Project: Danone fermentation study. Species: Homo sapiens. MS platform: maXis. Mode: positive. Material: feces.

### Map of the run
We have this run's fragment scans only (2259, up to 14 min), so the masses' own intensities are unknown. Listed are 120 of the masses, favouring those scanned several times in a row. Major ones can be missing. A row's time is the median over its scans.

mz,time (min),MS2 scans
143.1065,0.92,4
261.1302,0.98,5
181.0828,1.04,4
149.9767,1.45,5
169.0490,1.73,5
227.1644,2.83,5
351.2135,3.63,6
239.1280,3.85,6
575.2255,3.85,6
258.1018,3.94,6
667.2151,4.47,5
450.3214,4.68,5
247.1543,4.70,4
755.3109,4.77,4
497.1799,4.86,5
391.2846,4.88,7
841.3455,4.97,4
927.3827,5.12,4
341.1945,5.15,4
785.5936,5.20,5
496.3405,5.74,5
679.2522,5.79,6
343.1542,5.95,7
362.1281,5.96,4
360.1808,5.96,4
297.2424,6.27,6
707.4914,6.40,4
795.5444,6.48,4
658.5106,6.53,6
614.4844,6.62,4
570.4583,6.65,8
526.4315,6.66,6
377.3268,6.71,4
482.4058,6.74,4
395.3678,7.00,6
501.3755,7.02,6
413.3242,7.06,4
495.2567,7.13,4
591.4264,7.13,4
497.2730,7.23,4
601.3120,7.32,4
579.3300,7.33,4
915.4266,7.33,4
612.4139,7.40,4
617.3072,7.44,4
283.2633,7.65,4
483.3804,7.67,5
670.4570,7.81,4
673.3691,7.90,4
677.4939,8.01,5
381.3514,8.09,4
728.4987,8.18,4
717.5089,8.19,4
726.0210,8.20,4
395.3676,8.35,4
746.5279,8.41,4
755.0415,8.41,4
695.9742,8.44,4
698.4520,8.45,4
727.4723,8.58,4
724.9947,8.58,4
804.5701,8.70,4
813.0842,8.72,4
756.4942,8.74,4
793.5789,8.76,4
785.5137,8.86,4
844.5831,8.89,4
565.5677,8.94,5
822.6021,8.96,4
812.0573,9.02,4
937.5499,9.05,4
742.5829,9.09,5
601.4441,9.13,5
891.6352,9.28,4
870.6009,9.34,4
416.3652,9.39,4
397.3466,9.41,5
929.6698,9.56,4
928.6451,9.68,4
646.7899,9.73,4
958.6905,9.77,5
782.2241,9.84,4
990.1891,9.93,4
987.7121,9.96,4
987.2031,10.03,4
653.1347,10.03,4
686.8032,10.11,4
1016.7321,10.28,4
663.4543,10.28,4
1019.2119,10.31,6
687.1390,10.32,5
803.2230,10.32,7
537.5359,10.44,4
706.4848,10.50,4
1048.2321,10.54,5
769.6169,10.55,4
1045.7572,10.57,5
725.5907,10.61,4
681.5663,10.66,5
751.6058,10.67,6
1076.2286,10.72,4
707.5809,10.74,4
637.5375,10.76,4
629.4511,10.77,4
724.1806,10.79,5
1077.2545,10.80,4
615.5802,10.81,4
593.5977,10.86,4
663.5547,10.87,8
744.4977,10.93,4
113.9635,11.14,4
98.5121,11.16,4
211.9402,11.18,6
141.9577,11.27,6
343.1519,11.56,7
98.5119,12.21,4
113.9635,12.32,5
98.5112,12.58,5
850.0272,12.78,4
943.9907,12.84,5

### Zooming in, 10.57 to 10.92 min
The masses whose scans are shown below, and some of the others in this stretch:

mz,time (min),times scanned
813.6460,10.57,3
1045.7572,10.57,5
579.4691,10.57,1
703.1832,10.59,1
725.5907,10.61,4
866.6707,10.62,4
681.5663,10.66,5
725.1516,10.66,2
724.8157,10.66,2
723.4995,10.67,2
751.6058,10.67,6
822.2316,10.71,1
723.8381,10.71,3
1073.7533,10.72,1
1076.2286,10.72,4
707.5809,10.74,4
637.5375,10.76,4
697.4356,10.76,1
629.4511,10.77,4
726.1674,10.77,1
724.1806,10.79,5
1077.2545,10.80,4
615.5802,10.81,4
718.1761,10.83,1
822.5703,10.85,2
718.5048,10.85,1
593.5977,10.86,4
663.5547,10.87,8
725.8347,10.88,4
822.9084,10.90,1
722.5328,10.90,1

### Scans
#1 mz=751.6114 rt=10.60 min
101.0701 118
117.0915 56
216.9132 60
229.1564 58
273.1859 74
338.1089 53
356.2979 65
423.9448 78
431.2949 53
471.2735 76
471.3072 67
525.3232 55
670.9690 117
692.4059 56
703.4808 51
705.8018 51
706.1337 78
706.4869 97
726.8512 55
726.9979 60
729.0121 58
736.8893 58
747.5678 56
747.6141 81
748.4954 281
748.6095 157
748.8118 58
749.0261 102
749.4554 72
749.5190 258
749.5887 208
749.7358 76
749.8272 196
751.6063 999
Fragments with one fitting formula: 117.0915 C6H13O2+, 101.0701 C4H9N2O+.

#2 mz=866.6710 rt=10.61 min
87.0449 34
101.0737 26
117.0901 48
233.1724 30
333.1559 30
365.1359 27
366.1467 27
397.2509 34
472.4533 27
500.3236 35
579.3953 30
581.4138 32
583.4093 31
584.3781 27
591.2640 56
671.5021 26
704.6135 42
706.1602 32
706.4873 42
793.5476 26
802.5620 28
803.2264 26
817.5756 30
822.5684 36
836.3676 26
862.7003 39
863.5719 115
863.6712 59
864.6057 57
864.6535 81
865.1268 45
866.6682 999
Tentative composition C48H93NNaO10+. Another ion of the same compound would help confirm this.

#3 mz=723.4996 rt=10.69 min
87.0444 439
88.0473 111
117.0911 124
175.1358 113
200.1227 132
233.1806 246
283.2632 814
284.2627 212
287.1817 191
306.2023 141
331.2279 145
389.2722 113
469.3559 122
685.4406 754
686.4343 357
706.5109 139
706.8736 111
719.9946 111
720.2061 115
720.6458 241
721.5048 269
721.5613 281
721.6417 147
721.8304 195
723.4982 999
Fragments with one fitting formula: 117.0911 C6H13O2+, 87.0444 C4H7O2+.

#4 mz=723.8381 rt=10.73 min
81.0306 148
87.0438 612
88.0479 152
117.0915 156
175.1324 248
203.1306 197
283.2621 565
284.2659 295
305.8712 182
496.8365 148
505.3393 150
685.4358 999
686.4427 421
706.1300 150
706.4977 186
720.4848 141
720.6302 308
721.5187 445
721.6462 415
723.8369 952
Fragments with one fitting formula: 117.0915 C6H13O2+, 87.0438 C4H7O2+.

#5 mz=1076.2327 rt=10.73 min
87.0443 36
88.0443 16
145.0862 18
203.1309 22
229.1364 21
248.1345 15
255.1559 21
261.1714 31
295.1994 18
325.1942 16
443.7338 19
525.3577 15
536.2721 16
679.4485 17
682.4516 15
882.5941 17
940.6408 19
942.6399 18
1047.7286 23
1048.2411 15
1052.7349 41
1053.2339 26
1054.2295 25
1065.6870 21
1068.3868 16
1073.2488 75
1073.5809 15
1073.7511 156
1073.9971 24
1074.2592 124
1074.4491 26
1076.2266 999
Fragments with one fitting formula: 145.0862 C7H13O3+, 87.0443 C4H7O2+.

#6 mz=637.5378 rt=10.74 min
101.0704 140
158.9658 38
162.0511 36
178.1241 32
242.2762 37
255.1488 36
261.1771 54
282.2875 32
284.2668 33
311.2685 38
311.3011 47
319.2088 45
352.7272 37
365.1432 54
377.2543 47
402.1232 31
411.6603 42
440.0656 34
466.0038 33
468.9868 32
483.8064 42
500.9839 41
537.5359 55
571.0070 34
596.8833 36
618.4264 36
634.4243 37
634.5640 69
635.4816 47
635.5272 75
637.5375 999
Reads as inorganic or metal-containing ion. This scan alone may not settle the call.

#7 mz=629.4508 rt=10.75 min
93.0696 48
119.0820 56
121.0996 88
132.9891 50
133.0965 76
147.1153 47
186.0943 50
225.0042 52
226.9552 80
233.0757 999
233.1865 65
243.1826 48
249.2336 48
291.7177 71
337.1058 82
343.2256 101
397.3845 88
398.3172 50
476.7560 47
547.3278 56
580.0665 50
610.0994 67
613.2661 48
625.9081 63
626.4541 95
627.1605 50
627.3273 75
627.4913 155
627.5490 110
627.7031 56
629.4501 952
Tentative composition C37H61N2O6+. This scan alone may not settle the call.
Annotated peaks:
- m/z 93.0696 C7H9+
- m/z 119.0820 C4H11N2O2+
- m/z 133.0965 C5H13N2O2+
- m/z 233.0757 C8H13N2O6+
- m/z 233.1865 C11H25N2O3+
- m/z 337.1058 C20H17O5+
- m/z 343.2256 C22H31O3+
- m/z 629.4501 C37H61N2O6+ (precursor)

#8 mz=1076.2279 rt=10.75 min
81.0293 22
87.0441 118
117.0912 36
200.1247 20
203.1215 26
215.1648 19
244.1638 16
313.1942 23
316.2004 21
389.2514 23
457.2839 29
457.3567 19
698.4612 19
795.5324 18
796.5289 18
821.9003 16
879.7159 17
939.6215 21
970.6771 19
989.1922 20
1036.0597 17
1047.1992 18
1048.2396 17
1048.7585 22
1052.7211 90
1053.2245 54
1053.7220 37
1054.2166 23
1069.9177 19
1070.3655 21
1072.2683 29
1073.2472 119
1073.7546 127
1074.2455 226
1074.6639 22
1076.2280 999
Fragments with one fitting formula: 117.0912 C6H13O2+, 87.0441 C4H7O2+.

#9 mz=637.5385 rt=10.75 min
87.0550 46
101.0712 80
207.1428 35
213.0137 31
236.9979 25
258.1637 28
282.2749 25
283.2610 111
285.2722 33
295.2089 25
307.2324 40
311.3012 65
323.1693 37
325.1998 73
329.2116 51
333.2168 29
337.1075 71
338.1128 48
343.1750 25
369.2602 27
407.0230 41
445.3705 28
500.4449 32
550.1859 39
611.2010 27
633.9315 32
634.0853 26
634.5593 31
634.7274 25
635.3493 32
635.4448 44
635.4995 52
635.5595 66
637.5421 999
Reads as inorganic or metal-containing ion. This scan alone may not settle the call.

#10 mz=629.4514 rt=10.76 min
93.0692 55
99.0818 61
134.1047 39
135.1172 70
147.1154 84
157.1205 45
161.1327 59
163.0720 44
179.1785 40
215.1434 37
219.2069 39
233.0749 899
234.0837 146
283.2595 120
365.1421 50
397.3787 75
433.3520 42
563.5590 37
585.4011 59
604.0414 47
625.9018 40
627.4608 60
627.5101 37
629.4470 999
Fragments with one fitting formula: 161.1327 C12H17+, 135.1172 C10H15+, 93.0692 C7H9+.

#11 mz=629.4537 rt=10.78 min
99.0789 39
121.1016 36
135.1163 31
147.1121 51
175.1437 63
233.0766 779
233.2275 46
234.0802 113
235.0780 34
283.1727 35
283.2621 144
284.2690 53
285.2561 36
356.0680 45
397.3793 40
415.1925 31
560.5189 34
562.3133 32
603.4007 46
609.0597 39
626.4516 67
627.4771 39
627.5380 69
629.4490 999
Tentative composition C37H61N2O6+. This scan alone may not settle the call.
Annotated peaks:
- m/z 121.1016 C9H13+
- m/z 135.1163 C10H15+
- m/z 147.1121 C6H15N2O2+
- m/z 175.1437 C8H19N2O2+
- m/z 233.0766 C8H13N2O6+
- m/z 283.2621 C18H35O2+
- m/z 285.2561 C21H33+
- m/z 397.3793 C24H49N2O2+
- m/z 629.4490 C37H61N2O6+ (precursor)

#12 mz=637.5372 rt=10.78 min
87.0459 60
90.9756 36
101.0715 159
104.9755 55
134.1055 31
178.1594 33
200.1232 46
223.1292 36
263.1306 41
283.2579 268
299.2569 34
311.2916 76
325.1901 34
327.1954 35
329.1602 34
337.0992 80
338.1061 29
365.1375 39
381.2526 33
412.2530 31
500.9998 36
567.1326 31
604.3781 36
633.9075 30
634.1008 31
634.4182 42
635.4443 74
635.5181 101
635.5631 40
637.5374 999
Reads as inorganic or metal-containing ion. This scan alone may not settle the call.

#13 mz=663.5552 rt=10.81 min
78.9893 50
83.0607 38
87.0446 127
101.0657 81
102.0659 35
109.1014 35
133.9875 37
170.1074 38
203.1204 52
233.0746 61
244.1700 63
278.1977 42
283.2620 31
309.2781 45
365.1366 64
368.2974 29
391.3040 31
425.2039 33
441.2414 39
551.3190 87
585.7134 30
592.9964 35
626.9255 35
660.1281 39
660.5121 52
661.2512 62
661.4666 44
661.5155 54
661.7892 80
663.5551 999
Fragments with one fitting formula: 109.1014 C8H13+, 102.0659 C3H8N3O+, 87.0446 C4H7O2+, 83.0607 C4H7N2+.

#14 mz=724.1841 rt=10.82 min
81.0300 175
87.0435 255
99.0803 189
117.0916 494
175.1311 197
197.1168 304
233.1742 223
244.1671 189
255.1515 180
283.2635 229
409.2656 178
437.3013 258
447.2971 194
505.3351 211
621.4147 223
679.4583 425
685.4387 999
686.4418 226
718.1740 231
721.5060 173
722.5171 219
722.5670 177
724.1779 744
Fragments with one fitting formula: 99.0803 C6H11O+, 87.0435 C4H7O2+.

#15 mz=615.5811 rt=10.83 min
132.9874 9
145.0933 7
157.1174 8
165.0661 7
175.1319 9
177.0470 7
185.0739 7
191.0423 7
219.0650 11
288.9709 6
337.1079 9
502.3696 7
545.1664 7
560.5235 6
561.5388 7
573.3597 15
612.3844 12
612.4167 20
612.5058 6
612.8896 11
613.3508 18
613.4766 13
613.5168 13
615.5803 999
Tentative composition C38H76N2NaO2+. Another ion of the same compound would help confirm this.

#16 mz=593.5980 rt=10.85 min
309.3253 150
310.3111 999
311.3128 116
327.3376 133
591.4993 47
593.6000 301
Likely CCCCCCCCCCCCCCCCCC(=O)NCCNC(=O)CCCCCCCCCCCCCCCCC or a close isomer (C38H76N2O2, [M+H]+). Likely class: Fatty Acyls.
Annotated peaks:
- m/z 309.3253 C20H41N2+
- m/z 310.3111 C20H40NO+
- m/z 327.3376 C20H43N2O+
- m/z 593.6000 C38H77N2O2+ (precursor)

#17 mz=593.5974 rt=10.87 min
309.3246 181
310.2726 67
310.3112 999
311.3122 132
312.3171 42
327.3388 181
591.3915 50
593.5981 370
[M+H]+ of C38H76N2O2; a weak lead is CCCCCCCCCCCCCCCCCC(=O)NCCNC(=O)CCCCCCCCCCCCCCCCC or something close to it. This scan alone may not settle the call.
Annotated peaks:
- m/z 310.2726 C19H36NO2+
- m/z 310.3112 C20H40NO+
- m/z 593.5981 C38H77N2O2+ (precursor)

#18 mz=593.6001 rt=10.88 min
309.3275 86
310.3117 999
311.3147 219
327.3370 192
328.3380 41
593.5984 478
Tentative composition C38H77N2O2+. This scan alone may not settle the call.

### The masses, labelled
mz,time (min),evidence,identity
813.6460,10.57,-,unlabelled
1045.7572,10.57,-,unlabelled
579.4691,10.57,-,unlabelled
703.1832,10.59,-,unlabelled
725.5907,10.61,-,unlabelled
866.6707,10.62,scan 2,tentatively C48H93NNaO10+
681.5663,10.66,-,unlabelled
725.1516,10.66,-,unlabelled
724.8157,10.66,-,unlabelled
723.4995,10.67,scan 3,unlabelled
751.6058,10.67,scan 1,unlabelled
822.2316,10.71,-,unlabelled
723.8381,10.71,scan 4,unlabelled
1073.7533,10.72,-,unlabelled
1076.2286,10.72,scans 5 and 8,unlabelled
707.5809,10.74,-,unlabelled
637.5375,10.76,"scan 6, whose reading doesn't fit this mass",unlabelled
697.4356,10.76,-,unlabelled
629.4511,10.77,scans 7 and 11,tentatively C37H61N2O6+
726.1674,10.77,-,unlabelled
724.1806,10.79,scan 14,unlabelled
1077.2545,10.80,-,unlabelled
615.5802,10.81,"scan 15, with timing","probably [M+Na]+ of the molecule that gives 593.5977 (C38H76N2O2), usually a lab contaminant"
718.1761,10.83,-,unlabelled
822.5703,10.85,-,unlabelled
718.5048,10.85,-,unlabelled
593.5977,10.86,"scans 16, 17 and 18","likely CCCCCCCCCCCCCCCCCC(=O)NCCNC(=O)CCCCCCCCCCCCCCCCC or an isomer, C38H76N2O2 [M+H]+, usually a lab contaminant"
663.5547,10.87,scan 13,unlabelled
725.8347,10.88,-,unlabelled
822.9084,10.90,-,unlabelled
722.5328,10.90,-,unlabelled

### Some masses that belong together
- At 10.86 min, 2 masses probably come from one molecule, likely CCCCCCCCCCCCCCCCCC(=O)NCCNC(=O)CCCCCCCCCCCCCCCCC or an isomer (C38H76N2O2), usually a lab contaminant: 593.5977 [M+H]+ and 615.5802 [M+Na]+.